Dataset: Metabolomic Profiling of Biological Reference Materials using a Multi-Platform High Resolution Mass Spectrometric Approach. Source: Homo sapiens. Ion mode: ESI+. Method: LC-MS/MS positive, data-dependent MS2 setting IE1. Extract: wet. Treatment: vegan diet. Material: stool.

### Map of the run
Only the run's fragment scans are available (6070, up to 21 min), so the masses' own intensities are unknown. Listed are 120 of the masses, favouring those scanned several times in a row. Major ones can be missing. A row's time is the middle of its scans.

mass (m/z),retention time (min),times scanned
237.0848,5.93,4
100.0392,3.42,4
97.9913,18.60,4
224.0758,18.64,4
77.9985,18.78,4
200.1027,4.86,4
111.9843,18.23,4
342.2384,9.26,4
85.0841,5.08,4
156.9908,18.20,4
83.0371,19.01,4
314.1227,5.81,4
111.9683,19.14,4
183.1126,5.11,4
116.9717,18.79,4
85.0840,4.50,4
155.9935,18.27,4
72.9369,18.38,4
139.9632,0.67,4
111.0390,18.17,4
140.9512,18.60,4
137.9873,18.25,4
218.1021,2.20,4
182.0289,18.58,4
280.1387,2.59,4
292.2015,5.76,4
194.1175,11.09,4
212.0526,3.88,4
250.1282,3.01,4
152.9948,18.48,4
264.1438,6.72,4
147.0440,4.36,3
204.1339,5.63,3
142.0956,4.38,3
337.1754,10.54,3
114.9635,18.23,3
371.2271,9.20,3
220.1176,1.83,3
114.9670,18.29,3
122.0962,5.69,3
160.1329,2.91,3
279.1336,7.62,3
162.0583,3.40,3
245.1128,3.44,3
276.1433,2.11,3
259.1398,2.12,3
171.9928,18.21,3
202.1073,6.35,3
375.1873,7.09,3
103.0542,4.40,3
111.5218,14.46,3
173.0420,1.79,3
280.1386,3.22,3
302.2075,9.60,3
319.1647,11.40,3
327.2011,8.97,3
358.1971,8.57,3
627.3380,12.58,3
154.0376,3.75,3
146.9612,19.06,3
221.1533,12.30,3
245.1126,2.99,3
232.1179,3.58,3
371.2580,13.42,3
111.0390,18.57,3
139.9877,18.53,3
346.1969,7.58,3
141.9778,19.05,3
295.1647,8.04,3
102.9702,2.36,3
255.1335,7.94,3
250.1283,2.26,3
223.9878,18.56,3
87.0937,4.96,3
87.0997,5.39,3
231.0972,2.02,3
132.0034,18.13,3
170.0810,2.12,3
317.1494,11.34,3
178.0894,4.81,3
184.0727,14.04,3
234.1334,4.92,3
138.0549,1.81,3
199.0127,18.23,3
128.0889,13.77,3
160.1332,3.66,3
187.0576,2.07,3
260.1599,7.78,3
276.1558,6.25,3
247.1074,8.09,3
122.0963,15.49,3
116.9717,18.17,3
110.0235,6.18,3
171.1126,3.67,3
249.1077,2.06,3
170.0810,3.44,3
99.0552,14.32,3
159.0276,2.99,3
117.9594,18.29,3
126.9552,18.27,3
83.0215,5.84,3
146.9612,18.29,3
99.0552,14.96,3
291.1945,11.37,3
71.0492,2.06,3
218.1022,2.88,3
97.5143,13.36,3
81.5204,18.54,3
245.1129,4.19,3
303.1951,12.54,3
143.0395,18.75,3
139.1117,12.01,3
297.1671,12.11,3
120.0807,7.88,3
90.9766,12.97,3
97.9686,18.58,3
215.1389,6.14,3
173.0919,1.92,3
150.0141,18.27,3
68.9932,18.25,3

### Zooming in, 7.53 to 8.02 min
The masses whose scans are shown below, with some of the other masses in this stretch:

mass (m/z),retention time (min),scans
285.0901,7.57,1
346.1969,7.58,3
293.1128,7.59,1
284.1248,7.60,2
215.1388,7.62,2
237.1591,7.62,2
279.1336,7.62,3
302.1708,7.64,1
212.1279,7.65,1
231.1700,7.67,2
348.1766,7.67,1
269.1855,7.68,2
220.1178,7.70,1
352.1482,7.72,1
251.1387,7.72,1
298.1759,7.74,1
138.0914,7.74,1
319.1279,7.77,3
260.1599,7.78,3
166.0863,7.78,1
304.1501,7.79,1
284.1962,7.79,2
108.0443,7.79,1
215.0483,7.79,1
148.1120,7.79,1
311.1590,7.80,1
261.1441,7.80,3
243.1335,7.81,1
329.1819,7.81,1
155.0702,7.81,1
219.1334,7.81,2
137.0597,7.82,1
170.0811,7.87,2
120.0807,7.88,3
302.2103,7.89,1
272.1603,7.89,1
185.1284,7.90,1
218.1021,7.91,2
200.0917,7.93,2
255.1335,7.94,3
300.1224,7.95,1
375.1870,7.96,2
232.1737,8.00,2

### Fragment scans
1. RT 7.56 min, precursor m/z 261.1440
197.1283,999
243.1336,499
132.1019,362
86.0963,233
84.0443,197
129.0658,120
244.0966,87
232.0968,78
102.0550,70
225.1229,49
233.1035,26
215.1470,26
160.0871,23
C11H21N2O5+; most likely C11H20N2O5 as [M+H]+. No structure assigned. (p = 0.96). Class: Carboxylic acids and derivatives.
Chance of each structure for C11H20N2O5 [M+H]+: Glu-Leu, CC(C)CC(NC(=O)C(N)CCC(=O)O)C(=O)O (34%); glutamylisoleucine, CCC(C)C(NC(=O)C(N)CCC(=O)O)C(=O)O (5%); none of these (61%)
Annotated peaks: 84.0443 C4H6NO+ loss of C7H15NO4; 86.0963 C5H12N+ loss of C6H9NO5; 102.0550 C4H8NO2+ loss of C7H13NO3; 129.0658 C5H9N2O2+ loss of C6H12O3; 132.1019 C6H14NO2+ loss of C5H7NO3; 197.1283 C10H17N2O2+ loss of CH2O2 + H2O; 225.1229 C11H17N2O3+ loss of 2 H2O; 243.1336 C11H19N2O4+ loss of H2O

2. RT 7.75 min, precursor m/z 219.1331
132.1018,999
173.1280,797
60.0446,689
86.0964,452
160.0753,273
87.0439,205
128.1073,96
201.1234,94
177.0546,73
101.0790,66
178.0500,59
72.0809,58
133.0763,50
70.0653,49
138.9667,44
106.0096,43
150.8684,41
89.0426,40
C9H18N2O4, [M+H]+: Serylleucine or an isomer (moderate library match). CC(C)CC(NC(=O)C(N)CO)C(=O)O.
Annotated peaks: 60.0446 C2H6NO+ loss of C7H13NO3; 70.0653 C4H8N+ loss of C5H11NO4; 72.0809 C4H10N+ loss of C5H9NO4; 86.0964 C5H12N+ loss of C4H7NO4; 128.1073 C7H14NO+ loss of C2H5NO3; 132.1018 C6H14NO2+ loss of C3H5NO2; 173.1280 C8H17N2O2+ loss of CH2O2; 201.1234 C9H17N2O3+ loss of H2O

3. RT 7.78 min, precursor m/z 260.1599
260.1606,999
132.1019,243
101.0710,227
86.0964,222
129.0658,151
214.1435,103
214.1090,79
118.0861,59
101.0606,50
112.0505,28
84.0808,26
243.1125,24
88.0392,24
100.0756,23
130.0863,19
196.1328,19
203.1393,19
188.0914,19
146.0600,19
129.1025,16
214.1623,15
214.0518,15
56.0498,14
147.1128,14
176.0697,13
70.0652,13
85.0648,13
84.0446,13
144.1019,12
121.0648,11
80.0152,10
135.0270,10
C11H22N3O4+; most likely C11H21N3O4 as [M+H]+. No structure assigned. (p = 0.92).
Annotated peaks: 56.0498 C3H6N+; 70.0652 C4H8N+ loss of C7H14N2O4; 84.0446 C4H6NO+ loss of C7H16N2O3; 84.0808 C5H10N+ loss of C6H12N2O4; 85.0648 C5H9O+ loss of C6H13N3O3; 86.0964 C5H12N+ loss of C6H10N2O4; 88.0392 C3H6NO2+ loss of C8H16N2O2; 100.0756 C5H10NO+ loss of C6H12N2O3; 101.0606 C5H9O2+ loss of C6H13N3O2; 101.0710 C4H9N2O+ loss of C7H13NO3; 112.0505 C4H6N3O+ loss of C7H16O3; 118.0861 C5H12NO2+ loss of C6H10N2O2; 121.0648 C8H9O+; 129.0658 C5H9N2O2+ loss of C6H13NO2; 129.1025 C6H13N2O+ loss of C5H9NO3; 130.0863 C6H12NO2+ loss of C5H10N2O2; 132.1019 C6H14NO2+ loss of C5H8N2O2; 144.1019 C7H14NO2+ loss of C4H8N2O2; 146.0600 C9H8NO+; 147.1128 C6H15N2O2+ loss of C5H7NO2; 188.0914 C8H14NO4+ loss of C3H8N2; 203.1393 C9H19N2O3+ loss of C2H3NO; 260.1606 precursor

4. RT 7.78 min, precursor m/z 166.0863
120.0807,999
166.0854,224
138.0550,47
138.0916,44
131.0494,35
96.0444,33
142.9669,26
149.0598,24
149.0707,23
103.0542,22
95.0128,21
C9H11NO2, seen as [M+H]+; assigned to Phenylalanine, NC(Cc1ccccc1)C(=O)O. (p = 0.90).
Chance of each structure for C9H11NO2 [M+H]+: Phenylalanine, NC(Cc1ccccc1)C(=O)O (90%); none of these (10%)
Annotated peaks: 120.0807 C8H10N+ phenylalanine immonium; 138.0550 C7H8NO2+ loss of C2H4; 138.0916 C8H12NO+ loss of CO; 166.0854 precursor

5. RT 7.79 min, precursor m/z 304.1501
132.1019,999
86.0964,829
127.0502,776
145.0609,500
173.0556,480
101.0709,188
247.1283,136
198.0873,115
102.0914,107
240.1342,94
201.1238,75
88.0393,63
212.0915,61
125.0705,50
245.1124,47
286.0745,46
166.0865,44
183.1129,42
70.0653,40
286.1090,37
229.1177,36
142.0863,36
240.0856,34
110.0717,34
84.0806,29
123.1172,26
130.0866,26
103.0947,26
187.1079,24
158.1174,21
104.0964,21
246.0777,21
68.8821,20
C12H22N3O6+; most likely C12H21N3O6 as [M+H]+. No structure assigned. (p = 0.96).
Chance of each structure for C12H21N3O6 [M+H]+: Gly-Asp-Leu, CC(C)CC(NC(=O)C(CC(=O)O)NC(=O)CN)C(=O)O (11%); Gly-Asp-Ile, CCC(C)C(NC(=O)C(CC(=O)O)NC(=O)CN)C(=O)O (11%); none of these (78%)
Annotated peaks: 86.0964 C5H12N+; 88.0393 C3H6NO2+; 101.0709 C4H9N2O+; 102.0914 C5H12NO+; 125.0705 C6H9N2O+ loss of C6H13NO5; 127.0502 C5H7N2O2+ loss of C7H15NO4; 132.1019 C6H14NO2+ loss of C6H8N2O4; 145.0609 C5H9N2O3+ loss of C7H13NO3; 166.0865 C9H12NO2+ loss of C3H10N2O4; 173.0556 C6H9N2O4+ loss of C6H13NO2; 183.1129 C9H15N2O2+ loss of C3H7NO4; 198.0873 C8H12N3O3+ loss of C4H10O3; 201.1238 C9H17N2O3+ loss of C3H5NO3; 212.0915 C10H14NO4+ loss of C2H8N2O2; 240.1342 C11H18N3O3+ loss of CH2O2 + H2O; 245.1124 C10H17N2O5+ loss of C2H5NO; 247.1283 C10H19N2O5+ loss of C2H3NO

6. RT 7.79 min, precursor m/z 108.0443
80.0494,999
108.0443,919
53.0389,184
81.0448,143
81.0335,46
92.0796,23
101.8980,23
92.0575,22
The ion is C6H6NO+. (p = 1.00).
Chance of each structure: Pyridine-3-carbaldehyde, O=Cc1cccnc1 as [M+H]+ (17%); 5-(hydroxymethyl)-1H-pyrrole-2-carbaldehyde, O=Cc1ccc(CO)[nH]1 as [M+H-H2O]+ (5%); 1,4-dihydropyridine-3-carboxylic acid, O=C(O)C1=CNC=CC1 as [M+H-H2O]+ (4%); 3-(hydroxymethyl)-1H-pyrrole-2-carbaldehyde, O=Cc1[nH]ccc1CO as [M+H-H2O]+ (4%); 4-(hydroxymethyl)-1H-pyrrole-3-carbaldehyde, O=Cc1c[nH]cc1CO as [M+H-H2O]+ (3%); none of these (67%)
Annotated peaks: 53.0389 C4H5+ loss of C2HNO; 80.0494 C5H6N+ loss of CO; 81.0335 C5H5O+ loss of HCN; 108.0443 precursor

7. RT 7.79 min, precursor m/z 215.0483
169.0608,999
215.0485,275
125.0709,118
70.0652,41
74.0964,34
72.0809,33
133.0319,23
Tentative composition C8H11N2O3S+. This ion alone may not settle the call. (p = 0.79).
Annotated peaks: 70.0652 C4H8N+ loss of C4H3NO3S; 125.0709 C6H9N2O+ loss of C2H2O2S; 169.0608 C7H9N2O3+ loss of CH2S; 215.0485 precursor

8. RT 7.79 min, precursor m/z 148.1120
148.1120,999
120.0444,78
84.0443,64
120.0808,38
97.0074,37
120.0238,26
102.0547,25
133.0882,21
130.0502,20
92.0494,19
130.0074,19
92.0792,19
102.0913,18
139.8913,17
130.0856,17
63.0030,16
The ion is C10H14N+. Possibly formed in the source.

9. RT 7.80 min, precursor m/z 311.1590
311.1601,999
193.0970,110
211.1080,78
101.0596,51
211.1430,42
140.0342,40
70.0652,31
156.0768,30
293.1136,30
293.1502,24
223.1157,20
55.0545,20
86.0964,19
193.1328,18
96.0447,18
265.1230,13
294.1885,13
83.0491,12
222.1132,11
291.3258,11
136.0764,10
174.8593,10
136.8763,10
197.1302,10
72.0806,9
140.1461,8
Low-mass fragments fit 140.0342 C6H6NO3+, 101.0596 C5H9O2+, 96.0447 C5H6NO+, 86.0964 C5H12N+, 83.0491 C5H7O+, 72.0806 C4H10N+, 70.0652 C4H8N+, 55.0545 C4H7+. Formula candidates: C15H23N2O5+, score 0.43. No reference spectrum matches.

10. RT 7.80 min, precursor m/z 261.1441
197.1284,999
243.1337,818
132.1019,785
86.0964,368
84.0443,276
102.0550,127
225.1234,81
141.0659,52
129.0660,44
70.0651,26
[M+H]+ of C11H20N2O5; a weak lead is Glu-Leu, CC(C)CC(NC(=O)C(N)CCC(=O)O)C(=O)O or something close to it. (p = 0.56).
Annotated peaks: 84.0443 C4H6NO+ loss of C7H15NO4; 86.0964 C5H12N+ loss of C6H9NO5; 102.0550 C4H8NO2+ loss of C7H13NO3; 129.0660 C5H9N2O2+ loss of C6H12O3; 132.1019 C6H14NO2+ loss of C5H7NO3; 141.0659 C6H9N2O2+ loss of C5H12O3; 197.1284 C10H17N2O2+ loss of CH2O2 + H2O; 225.1234 C11H17N2O3+ loss of 2 H2O; 243.1337 C11H19N2O4+ loss of H2O

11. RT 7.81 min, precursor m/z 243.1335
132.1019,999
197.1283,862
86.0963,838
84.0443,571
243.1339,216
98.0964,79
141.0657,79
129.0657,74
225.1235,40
Appears at about the same time as scan 10, and the two masses fit one molecule, C11H20N2O5, as [M+H]+ there and [M+H-H2O]+ here. The ion is then C11H19N2O4+.
Annotated peaks: 84.0443 C4H6NO+ loss of C7H13NO3; 86.0963 C5H12N+ loss of C6H7NO4; 98.0964 C6H12N+ loss of C5H7NO4; 129.0657 C5H9N2O2+ loss of C6H10O2; 132.1019 C6H14NO2+ loss of C5H5NO2; 141.0657 C6H9N2O2+ loss of C5H10O2; 197.1283 C10H17N2O2+ loss of CH2O2; 243.1339 precursor

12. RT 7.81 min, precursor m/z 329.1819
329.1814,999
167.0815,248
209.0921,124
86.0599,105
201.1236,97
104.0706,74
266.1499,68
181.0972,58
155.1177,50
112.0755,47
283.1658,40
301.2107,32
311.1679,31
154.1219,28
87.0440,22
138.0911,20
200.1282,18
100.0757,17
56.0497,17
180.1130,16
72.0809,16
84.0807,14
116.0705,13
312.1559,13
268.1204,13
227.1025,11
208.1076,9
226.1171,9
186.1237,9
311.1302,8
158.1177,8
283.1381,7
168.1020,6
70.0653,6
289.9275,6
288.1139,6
C14H25N4O5+; most likely C14H24N4O5 as [M+H]+. No structure assigned. (p = 0.76).
Annotated peaks: 56.0497 C3H6N+; 72.0809 C4H10N+; 84.0807 C5H10N+; 86.0599 C4H8NO+; 87.0440 C4H7O2+; 100.0757 C5H10NO+; 104.0706 C4H10NO2+; 112.0755 C6H10NO+; 116.0705 C5H10NO2+; 138.0911 C8H12NO+ loss of C6H13N3O4; 154.1219 C9H16NO+ loss of C5H9N3O4; 155.1177 C8H15N2O+ loss of C6H10N2O4; 167.0815 C8H11N2O2+ loss of C6H14N2O3; 180.1130 C9H14N3O+ loss of C5H11NO4; 181.0972 C9H13N2O2+ loss of C5H12N2O3; 200.1282 C10H18NO3+ loss of C4H7N3O2; 201.1236 C9H17N2O3+ loss of C5H8N2O2; 209.0921 C10H13N2O3+ loss of C4H12N2O2; 227.1025 C10H15N2O4+ loss of C4H10N2O; 266.1499 C13H20N3O3+ loss of CH5NO2; 312.1559 C14H22N3O5+ loss of NH3; 329.1814 precursor

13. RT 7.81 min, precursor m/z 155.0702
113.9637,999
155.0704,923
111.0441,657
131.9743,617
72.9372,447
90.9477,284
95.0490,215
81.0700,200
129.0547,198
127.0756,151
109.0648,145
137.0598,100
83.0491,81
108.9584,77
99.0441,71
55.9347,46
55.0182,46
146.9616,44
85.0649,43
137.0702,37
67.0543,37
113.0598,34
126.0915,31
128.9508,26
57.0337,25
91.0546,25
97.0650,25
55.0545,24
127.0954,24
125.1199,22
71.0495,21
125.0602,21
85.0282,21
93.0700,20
The ion is C8H11O3+.

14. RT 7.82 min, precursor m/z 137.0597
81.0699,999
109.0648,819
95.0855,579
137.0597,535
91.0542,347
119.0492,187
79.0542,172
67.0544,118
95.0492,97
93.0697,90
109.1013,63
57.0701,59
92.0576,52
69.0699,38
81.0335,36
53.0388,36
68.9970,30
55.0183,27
C8H9O2+; most likely C8H8O2 as [M+H]+. No structure assigned. (p = 0.79).
Annotated peaks: 67.0544 C5H7+ loss of C3H2O2; 79.0542 C6H7+ loss of C2H2O2; 81.0699 C6H9+ loss of C2O2; 91.0542 C7H7+ loss of CH2O2; 93.0697 C7H9+ loss of CO2; 95.0492 C6H7O+ loss of C2H2O; 109.0648 C7H9O+ loss of CO; 119.0492 C8H7O+ loss of H2O; 137.0597 precursor

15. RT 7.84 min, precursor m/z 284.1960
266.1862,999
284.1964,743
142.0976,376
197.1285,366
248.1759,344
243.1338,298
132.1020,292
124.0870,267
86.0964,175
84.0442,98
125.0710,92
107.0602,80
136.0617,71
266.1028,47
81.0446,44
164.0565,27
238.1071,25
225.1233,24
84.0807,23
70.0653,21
C14H26N3O3+; most likely C14H25N3O3 as [M+H]+. No structure assigned. (p = 0.87).
Annotated peaks: 81.0446 C4H5N2+; 84.0442 C4H6NO+; 86.0964 C5H12N+ loss of C9H14N2O3; 107.0602 C6H7N2+ loss of C8H19NO3; 124.0870 C6H10N3+ loss of C8H16O3; 125.0710 C6H9N2O+ loss of C8H17NO2; 132.1020 C6H14NO2+ loss of C8H12N2O; 142.0976 C6H12N3O+ loss of C8H14O2; 197.1285 C10H17N2O2+ loss of C4H9NO; 248.1759 C14H22N3O+ loss of 2 H2O; 266.1862 C14H24N3O2+ loss of H2O; 284.1964 precursor

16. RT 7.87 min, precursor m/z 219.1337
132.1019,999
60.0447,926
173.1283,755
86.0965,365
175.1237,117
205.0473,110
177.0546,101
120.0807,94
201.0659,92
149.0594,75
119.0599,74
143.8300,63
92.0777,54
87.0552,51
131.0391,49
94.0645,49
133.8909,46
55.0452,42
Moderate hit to Serylleucine, NC(CO)C(=O)NC(CC(C)C)C(=O)O; C9H18N2O4 as [M+H]+. The formula is firmer than the structure.
Annotated peaks: 60.0447 C2H6NO+ loss of C7H13NO3; 86.0965 C5H12N+ loss of C4H7NO4; 87.0552 C3H7N2O+ loss of C6H12O3; 132.1019 C6H14NO2+ loss of C3H5NO2; 173.1283 C8H17N2O2+ loss of CH2O2

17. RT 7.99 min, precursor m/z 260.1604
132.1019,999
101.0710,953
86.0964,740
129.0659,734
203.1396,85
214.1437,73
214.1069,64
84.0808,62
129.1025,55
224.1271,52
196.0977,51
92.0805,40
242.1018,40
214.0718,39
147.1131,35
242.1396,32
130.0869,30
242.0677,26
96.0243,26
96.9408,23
C11H22N3O4+; most likely C11H21N3O4 as [M+H]+. No structure assigned. (p = 0.97).
Annotated peaks: 84.0808 C5H10N+ loss of C6H12N2O4; 86.0964 C5H12N+ loss of C6H10N2O4; 101.0710 C4H9N2O+ loss of C7H13NO3; 129.0659 C5H9N2O2+ loss of C6H13NO2; 129.1025 C6H13N2O+ loss of C5H9NO3; 132.1019 C6H14NO2+ loss of C5H8N2O2; 196.0977 C10H14NO3+; 203.1396 C9H19N2O3+ loss of C2H3NO; 214.1069 C10H16NO4+ loss of CH6N2

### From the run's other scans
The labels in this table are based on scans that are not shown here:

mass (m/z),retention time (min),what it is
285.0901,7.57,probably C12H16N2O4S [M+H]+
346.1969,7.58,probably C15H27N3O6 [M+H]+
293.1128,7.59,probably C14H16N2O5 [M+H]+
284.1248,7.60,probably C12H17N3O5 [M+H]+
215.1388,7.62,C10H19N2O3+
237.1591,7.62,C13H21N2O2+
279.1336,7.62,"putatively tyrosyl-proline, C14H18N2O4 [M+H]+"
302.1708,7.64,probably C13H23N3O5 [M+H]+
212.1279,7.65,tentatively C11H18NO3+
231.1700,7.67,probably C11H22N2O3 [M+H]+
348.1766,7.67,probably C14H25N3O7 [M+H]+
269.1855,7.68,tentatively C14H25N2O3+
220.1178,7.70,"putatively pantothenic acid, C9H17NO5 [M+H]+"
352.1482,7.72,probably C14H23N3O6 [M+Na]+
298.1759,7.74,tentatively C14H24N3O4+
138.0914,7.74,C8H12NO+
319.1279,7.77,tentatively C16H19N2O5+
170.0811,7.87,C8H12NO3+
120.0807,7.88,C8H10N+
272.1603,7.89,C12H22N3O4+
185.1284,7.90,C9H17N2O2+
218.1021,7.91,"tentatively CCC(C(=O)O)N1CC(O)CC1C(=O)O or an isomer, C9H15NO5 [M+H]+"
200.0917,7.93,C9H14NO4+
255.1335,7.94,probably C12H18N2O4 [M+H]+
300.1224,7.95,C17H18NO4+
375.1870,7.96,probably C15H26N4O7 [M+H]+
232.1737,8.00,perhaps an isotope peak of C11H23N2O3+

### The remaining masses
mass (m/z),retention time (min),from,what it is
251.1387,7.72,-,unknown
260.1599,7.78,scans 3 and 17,probably C11H21N3O4 [M+H]+
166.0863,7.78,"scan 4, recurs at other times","Phenylalanine, C9H11NO2 [M+H]+ (perhaps background, or a peak's tail)"
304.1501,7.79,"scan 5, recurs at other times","probably C12H21N3O6 [M+H]+ (perhaps background, or a peak's tail)"
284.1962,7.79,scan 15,probably C14H25N3O3 [M+H]+
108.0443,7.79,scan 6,C6H6NO+
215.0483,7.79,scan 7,tentatively C8H11N2O3S+
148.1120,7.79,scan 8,probably C10H14N+
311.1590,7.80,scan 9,unknown
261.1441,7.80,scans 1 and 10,"tentatively Glu-Leu or an isomer, C11H20N2O5 [M+H]+"
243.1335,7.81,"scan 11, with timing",probably [M+H-H2O]+ of the molecule that gives 261.1441 (tentatively Glu-Leu or an isomer)
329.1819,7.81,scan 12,probably C14H24N4O5 [M+H]+
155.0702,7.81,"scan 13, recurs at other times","probably C8H11O3+ (perhaps background, or a peak's tail)"
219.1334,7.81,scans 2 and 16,"tentatively Serylleucine or an isomer, C9H18N2O4 [M+H]+"
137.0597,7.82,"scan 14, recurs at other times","probably C8H8O2 [M+H]+ (perhaps background, or a peak's tail)"
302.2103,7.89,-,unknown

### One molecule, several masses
- At 7.80 min, 2 masses probably come from one molecule, tentatively Glu-Leu or an isomer (C11H20N2O5): 261.1441 [M+H]+ and 243.1335 [M+H-H2O]+.